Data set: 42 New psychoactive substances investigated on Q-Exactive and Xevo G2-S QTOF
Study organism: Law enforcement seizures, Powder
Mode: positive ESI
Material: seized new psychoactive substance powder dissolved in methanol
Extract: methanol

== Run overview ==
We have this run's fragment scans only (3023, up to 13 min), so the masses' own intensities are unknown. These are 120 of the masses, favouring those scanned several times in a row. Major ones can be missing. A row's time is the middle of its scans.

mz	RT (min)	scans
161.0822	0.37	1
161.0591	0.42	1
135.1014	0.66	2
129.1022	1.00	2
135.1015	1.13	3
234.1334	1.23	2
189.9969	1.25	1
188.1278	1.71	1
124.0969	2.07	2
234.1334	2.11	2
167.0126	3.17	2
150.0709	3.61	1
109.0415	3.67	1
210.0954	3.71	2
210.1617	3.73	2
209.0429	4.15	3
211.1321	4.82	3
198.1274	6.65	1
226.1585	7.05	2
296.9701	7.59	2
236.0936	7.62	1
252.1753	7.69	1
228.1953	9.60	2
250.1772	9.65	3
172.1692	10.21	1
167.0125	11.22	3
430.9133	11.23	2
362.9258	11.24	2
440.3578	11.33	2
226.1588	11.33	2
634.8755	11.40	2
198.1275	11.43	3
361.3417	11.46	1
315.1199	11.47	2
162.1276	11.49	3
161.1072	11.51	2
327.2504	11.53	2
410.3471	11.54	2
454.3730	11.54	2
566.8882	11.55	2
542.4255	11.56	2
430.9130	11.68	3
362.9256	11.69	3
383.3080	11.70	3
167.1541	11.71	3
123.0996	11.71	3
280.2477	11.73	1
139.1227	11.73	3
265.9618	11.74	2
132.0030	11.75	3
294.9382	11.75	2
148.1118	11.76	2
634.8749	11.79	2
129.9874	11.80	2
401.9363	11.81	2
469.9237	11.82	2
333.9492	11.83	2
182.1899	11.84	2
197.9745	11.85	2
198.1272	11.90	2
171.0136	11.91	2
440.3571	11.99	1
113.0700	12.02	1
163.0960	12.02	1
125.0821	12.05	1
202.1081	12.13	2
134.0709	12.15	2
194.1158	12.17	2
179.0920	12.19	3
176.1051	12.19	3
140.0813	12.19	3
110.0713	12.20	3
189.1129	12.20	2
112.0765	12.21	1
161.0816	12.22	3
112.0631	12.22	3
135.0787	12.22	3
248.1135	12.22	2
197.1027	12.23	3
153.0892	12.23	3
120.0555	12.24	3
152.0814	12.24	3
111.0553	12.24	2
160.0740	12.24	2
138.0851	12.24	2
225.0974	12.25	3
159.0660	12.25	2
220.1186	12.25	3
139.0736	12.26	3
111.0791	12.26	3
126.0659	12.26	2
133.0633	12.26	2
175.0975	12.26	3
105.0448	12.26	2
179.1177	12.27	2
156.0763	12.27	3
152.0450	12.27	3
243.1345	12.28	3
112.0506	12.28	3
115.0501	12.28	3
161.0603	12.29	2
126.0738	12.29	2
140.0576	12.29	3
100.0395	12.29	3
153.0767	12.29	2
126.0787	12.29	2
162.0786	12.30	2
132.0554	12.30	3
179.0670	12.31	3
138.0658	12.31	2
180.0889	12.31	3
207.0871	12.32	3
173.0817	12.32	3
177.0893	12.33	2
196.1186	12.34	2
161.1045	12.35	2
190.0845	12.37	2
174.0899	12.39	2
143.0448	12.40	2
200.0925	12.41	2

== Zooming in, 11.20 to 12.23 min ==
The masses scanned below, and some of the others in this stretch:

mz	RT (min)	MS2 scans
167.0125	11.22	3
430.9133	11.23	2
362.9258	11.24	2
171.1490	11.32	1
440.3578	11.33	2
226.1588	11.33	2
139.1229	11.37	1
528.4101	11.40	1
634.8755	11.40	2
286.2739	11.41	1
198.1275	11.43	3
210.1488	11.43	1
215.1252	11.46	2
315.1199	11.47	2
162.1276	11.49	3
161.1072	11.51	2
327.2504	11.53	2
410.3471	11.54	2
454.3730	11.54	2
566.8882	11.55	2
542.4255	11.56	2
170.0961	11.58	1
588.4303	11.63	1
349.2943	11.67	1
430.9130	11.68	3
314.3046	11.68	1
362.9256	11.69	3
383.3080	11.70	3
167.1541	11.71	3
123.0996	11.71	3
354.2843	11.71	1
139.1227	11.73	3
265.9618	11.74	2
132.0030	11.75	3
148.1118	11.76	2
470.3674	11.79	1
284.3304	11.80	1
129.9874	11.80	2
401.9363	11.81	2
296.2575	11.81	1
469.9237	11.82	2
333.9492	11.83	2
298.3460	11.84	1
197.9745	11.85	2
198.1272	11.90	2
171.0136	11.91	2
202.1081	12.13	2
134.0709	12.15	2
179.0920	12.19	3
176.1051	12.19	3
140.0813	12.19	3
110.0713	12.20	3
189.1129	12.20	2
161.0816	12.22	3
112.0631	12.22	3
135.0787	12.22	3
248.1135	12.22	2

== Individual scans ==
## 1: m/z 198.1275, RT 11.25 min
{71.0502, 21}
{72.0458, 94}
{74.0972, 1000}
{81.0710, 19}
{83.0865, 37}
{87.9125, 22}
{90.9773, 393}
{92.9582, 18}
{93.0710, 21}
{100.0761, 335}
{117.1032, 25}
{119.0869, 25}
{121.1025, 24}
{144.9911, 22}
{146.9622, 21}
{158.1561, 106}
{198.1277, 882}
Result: Small ions: 74.0972 C4H12N+. No confident formula. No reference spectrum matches.

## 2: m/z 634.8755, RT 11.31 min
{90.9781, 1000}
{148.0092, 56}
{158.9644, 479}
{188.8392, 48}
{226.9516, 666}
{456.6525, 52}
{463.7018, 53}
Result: Reads as salt cluster ion. (p = 0.80)

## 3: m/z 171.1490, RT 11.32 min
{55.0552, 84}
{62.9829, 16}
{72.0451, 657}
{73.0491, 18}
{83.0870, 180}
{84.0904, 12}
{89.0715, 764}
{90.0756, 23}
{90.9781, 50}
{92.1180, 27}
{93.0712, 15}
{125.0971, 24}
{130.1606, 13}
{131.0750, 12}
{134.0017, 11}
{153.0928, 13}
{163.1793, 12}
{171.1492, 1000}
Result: [M+H]+ of C9H18N2O, probably 3-Cyclohexyl-1,1-dimethylurea, CN(C)C(=O)NC1CCCCC1. (p = 0.71).
Peak assignments:
- 171.1492 precursor
- 89.0715 C3H9N2O+ (C6H10 lost)
- 83.0870 C6H11+ from *C1CCCCC1
- 72.0451 C3H6NO+ (C6H13N lost)
- 55.0552 C4H7+
Candidates for C9H18N2O [M+H]+, with the chance of each:
- 3-Cyclohexyl-1,1-dimethylurea, CN(C)C(=O)NC1CCCCC1 (0.71)
- none of these (0.29)

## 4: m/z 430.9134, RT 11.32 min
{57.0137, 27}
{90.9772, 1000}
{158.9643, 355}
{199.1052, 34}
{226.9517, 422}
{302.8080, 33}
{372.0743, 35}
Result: Reads as salt cluster ion. (p = 0.80)

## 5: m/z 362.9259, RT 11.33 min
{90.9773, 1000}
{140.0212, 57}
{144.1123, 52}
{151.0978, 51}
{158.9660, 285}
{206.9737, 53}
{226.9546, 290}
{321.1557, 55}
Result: Reads as salt cluster ion. (p = 0.80)

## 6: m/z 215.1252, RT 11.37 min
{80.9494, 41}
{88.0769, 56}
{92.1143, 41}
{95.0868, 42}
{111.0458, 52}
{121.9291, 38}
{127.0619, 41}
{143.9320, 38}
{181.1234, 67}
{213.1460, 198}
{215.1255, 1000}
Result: No confident formula. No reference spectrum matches.

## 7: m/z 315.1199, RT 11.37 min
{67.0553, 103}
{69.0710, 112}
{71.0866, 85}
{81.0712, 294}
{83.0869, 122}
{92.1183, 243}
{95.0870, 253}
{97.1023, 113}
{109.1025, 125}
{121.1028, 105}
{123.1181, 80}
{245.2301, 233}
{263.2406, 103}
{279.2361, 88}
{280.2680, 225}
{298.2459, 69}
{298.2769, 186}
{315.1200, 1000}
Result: Small ions: 123.1181 C9H15+, 121.1028 C9H13+, 109.1025 C8H13+, 97.1023 C7H13+, 95.0870 C7H11+, 83.0869 C6H11+, 81.0712 C6H9+, 71.0866 C5H11+, 69.0710 C5H9+, 67.0553 C5H7+. No confident formula. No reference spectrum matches.

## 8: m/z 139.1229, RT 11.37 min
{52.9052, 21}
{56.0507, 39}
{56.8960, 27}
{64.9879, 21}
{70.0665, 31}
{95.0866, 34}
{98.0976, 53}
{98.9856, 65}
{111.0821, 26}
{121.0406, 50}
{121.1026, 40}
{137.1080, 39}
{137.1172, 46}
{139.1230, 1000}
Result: Composition C8H15N2+; not identified further.

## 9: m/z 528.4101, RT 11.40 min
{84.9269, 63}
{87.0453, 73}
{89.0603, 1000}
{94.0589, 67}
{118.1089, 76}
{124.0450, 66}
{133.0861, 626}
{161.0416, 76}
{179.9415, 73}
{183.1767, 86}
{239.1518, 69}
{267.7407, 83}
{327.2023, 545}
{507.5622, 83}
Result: Likely formula C26H54O9 ([M+NH4]+, ion C26H58NO9+). This scan alone may not settle the call. (p = 0.92).
Peak assignments:
- 327.2023 C14H31O8+
- 239.1518 C10H23O6+
- 183.1767 C12H23O+
- 133.0861 C6H13O3+
- 89.0603 C4H9O2+
- 87.0453 C4H7O2+
Candidates for C26H54O9 [M+NH4]+, with the chance of each:
- CCCCCCCCCCC(O)COCCOCCOCCOCCOCCOCCOCCO (0.13)
- OCCCCCCCCCCCCOCCOCCOCCOCCOCCOCCOCCO (in silico) (0.04)
- none of these (0.83)

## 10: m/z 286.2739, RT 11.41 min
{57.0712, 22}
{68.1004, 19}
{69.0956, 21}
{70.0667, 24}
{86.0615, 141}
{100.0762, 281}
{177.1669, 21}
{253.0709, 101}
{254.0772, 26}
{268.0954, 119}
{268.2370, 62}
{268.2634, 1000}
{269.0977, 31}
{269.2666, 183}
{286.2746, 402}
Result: Likely formula C17H35NO2 ([M+H]+, ion C17H36NO2+). (p = 0.86).
Peak assignments:
- 286.2746 precursor
- 268.2634 C17H34NO+ (H2O lost)
- 100.0762 C5H10NO+
- 86.0615 C4H8NO+

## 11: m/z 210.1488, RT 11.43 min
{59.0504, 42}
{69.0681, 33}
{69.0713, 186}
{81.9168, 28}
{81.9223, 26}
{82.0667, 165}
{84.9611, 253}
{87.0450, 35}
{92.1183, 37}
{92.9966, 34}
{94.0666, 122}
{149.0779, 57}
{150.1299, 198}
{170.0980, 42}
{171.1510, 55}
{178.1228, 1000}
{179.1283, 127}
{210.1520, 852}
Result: Mass differences fit CH4O to 178.1228. Ranked ion formulas (unconfirmed): C12H20NO2+, score 0.75. The first would be C12H19NO2 as [M+H]+. If C12H20NO2+: fragments: 178.1228 C11H16NO+, 150.1299 C10H16N+, 94.0666 C6H8N+, 82.0667 C5H8N+, 69.0713 C5H9+, 59.0504 C3H7O+. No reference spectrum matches.

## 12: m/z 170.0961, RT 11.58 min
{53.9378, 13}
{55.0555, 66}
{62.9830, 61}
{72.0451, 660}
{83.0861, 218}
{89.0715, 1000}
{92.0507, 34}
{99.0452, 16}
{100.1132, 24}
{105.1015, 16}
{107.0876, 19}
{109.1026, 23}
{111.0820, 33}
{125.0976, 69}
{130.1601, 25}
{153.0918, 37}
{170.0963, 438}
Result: Composition C12H12N+; not identified further. Much of the strong signal is not assigned to this ion.

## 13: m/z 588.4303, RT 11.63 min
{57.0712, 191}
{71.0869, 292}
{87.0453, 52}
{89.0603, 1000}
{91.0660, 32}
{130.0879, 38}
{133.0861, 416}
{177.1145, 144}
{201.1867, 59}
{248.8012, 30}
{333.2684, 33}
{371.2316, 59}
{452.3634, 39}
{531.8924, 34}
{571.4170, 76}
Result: Likely formula C28H58O11 ([M+NH4]+, ion C28H62NO11+). (p = 0.97). Likely class: Organooxygen compounds.
Peak assignments:
- 371.2316 C16H35O9+
- 201.1867 C12H25O2+
- 177.1145 C8H17O4+
- 133.0861 C6H13O3+
- 89.0603 C4H9O2+
- 87.0453 C4H7O2+
- 71.0869 C5H11+
- 57.0712 C4H9+
Candidates for C28H58O11 [M+NH4]+, with the chance of each:
- CCCCCCCCOCCOCCOCCOCCOCCOCCOCCOCCOCCOCCO (0.50)
- CCCCC(CC)COCCOCCOCCOCCOCCOCCOCCOCCOCCOCCO (0.06)
- none of these (0.44)

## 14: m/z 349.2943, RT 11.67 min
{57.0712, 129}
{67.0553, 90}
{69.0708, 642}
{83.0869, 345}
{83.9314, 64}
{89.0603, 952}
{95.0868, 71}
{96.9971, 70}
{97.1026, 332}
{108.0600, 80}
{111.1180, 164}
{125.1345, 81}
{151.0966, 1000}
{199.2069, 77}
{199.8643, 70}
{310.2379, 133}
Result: Likely formula C19H40O5 ([M+H]+, ion C19H41O5+). (p = 0.95).
Peak assignments:
- 199.2069 C13H27O+
- 151.0966 C6H15O4+
- 125.1345 C9H17+
- 111.1180 C8H15+
- 97.1026 C7H13+
- 95.0868 C7H11+
- 83.0869 C6H11+
- 69.0708 C5H9+
- 67.0553 C5H7+
- 57.0712 C4H9+

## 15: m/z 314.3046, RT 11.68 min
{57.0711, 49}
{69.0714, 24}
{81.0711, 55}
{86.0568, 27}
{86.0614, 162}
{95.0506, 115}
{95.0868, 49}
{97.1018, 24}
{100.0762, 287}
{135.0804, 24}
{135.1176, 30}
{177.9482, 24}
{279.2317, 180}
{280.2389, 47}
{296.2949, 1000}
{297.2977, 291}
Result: Likely formula C19H39NO2 ([M+H]+, ion C19H40NO2+). (p = 0.94).
Peak assignments:
- 296.2949 C19H38NO+ (H2O lost)
- 100.0762 C5H10NO+
- 95.0868 C7H11+
- 95.0506 C6H7O+
- 86.0614 C4H8NO+
- 81.0711 C6H9+
- 57.0711 C4H9+

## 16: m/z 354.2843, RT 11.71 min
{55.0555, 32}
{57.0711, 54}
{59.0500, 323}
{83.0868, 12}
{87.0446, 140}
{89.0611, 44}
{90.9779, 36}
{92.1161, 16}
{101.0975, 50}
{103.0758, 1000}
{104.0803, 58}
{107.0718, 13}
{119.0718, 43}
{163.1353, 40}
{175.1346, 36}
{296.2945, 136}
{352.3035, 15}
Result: Likely formula C17H36O6 ([M+NH4]+, ion C17H40NO6+). (p = 0.94). Likely class: Organooxygen compounds.
Peak assignments:
- 119.0718 C5H11O3+
- 103.0758 C5H11O2+
- 101.0975 C6H13O+
- 89.0611 C4H9O2+
- 87.0446 C4H7O2+
- 59.0500 C3H7O+
- 57.0711 C4H9+
Candidates for C17H36O6 [M+NH4]+, with the chance of each:
- CCCCOCCOCCOCOCCOCCOCCCC (0.42)
- none of these (0.58)

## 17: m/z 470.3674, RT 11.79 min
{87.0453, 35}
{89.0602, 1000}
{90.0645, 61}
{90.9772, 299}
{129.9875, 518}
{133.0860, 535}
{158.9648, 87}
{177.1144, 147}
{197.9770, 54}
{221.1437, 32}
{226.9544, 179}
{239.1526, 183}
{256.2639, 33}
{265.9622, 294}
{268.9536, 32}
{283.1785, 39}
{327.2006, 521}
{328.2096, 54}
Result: Likely formula C23H48O8 ([M+NH4]+, ion C23H52NO8+). (p = 0.99).
Peak assignments:
- 327.2006 C14H31O8+
- 177.1144 C8H17O4+
- 133.0860 C6H13O3+
- 89.0602 C4H9O2+
Candidates for C23H48O8 [M+NH4]+, with the chance of each:
- CCCCCCCCCOCCOCCOCCOCCOCCOCCOCCO (0.08)
- CCCCCCCC(C)OCCOCCOCCOCCOCCOCCOCCO (in silico) (0.05)
- none of these (0.87)

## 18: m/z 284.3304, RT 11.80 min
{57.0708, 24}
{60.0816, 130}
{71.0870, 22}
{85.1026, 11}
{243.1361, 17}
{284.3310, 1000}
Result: Likely formula C19H42N ([M]+, ion C19H42N+). (p = 1.00).
Peak assignments:
- 284.3310 precursor
- 85.1026 C6H13+
- 71.0870 C5H11+
- 60.0816 C3H10N+
- 57.0708 C4H9+
Candidates for C19H42N [M]+, with the chance of each:
- cetrimonium, CCCCCCCCCCCCCCCC[N+](C)(C)C (0.18)
- none of these (0.82)

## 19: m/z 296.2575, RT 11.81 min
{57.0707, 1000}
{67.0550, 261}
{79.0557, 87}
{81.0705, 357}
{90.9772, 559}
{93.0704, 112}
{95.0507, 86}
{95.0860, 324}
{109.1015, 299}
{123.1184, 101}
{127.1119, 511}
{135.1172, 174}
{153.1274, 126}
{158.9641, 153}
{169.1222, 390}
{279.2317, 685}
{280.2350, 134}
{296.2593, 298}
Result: Composition C18H34NO2+; not identified further. (p = 0.99).
Peak assignments:
- 296.2593 precursor
- 279.2317 C18H31O2+ (NH3 lost)
- 169.1222 C10H17O2+
- 153.1274 C10H17O+
- 135.1172 C10H15+
- 127.1119 C8H15O+
- 123.1184 C9H15+
- 109.1015 C8H13+
- 95.0860 C7H11+
- 95.0507 C6H7O+
- 93.0704 C7H9+
- 81.0705 C6H9+
- 79.0557 C6H7+
- 67.0550 C5H7+
- 57.0707 C4H9+

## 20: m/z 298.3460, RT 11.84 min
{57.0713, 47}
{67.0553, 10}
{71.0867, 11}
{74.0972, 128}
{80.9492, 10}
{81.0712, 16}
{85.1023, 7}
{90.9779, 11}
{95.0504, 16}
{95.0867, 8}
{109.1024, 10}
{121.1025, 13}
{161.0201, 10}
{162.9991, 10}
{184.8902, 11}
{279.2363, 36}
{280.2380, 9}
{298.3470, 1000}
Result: Composition C20H44N+; not identified further. (p = 0.98).
Peak assignments:
- 298.3470 precursor
- 85.1023 C6H13+
- 74.0972 C4H12N+
- 71.0867 C5H11+
- 57.0713 C4H9+

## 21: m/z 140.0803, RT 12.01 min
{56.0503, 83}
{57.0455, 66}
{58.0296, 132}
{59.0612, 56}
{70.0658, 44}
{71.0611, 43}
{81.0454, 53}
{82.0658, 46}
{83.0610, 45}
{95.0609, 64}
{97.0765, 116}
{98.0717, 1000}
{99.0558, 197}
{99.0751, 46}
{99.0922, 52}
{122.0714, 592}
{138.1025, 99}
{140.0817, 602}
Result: Likely formula C6H9N3O ([M+H]+, ion C6H10N3O+). (p = 0.85).
Peak assignments:
- 140.0817 precursor
- 122.0714 C6H8N3+ (H2O lost)
- 99.0558 C4H7N2O+ (C2H3N lost)
- 98.0717 C4H8N3+ (C2H2O lost)
- 97.0765 C5H9N2+ (HNCO lost)
- 95.0609 C5H7N2+ (CH3NO lost)
- 83.0610 C4H7N2+ (C2H3NO lost)
- 82.0658 C5H8N+ (CH2N2O lost)
- 81.0454 C4H5N2+ (C2H5NO lost)
- 71.0611 C3H7N2+ (C3H3NO lost)
- 70.0658 C4H8N+ (C2H2N2O lost)
- 59.0612 C2H7N2+ (C4H3NO lost)
- 58.0296 C2H4NO+ (C4H6N2 lost)
- 57.0455 C2H5N2+ (C4H5NO lost)
- 56.0503 C3H6N+ (C3H4N2O lost)

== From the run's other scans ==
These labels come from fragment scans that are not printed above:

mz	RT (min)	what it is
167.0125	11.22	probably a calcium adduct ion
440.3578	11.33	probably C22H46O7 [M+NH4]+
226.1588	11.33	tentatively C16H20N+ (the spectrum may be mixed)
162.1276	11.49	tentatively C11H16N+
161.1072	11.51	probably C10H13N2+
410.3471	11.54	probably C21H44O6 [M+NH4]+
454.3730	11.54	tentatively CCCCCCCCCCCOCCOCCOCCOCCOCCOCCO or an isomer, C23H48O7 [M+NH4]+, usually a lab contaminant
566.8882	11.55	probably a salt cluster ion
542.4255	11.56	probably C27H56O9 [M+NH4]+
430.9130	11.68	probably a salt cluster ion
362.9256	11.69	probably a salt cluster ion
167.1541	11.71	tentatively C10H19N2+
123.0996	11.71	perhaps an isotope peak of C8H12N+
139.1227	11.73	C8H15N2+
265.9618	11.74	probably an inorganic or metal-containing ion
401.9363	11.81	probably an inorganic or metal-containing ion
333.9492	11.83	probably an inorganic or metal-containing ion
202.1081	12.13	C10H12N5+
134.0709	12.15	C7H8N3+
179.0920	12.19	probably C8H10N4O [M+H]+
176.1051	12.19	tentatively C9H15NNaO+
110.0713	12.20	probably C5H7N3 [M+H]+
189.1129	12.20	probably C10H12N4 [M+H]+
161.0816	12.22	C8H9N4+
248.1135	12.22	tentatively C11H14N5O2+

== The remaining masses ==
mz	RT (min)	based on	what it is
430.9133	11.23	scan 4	probably a salt cluster ion
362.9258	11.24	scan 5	probably a salt cluster ion
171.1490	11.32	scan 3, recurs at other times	likely 3-Cyclohexyl-1,1-dimethylurea, C9H18N2O [M+H]+ (perhaps background, or a peak's tail)
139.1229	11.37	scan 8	probably C8H15N2+
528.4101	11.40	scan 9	probably C26H54O9 [M+NH4]+
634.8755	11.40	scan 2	probably a salt cluster ion
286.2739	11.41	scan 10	probably C17H35NO2 [M+H]+
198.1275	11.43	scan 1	unknown
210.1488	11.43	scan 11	unknown
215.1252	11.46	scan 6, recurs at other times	unknown (perhaps background, or a peak's tail)
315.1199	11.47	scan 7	unknown
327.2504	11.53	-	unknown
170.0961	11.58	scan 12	probably C12H12N+ (the spectrum may be mixed)
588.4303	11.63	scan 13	probably C28H58O11 [M+NH4]+
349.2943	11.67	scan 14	probably C19H40O5 [M+H]+
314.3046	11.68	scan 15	probably C19H39NO2 [M+H]+
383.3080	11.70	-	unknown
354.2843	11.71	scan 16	probably C17H36O6 [M+NH4]+
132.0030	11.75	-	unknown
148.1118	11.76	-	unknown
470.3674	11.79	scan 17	probably C23H48O8 [M+NH4]+
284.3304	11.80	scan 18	probably C19H42N [M]+
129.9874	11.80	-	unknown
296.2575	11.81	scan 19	C18H34NO2+
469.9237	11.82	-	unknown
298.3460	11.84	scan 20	C20H44N+
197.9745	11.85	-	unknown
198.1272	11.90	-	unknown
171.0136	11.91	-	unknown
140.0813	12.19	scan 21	probably C6H9N3O [M+H]+
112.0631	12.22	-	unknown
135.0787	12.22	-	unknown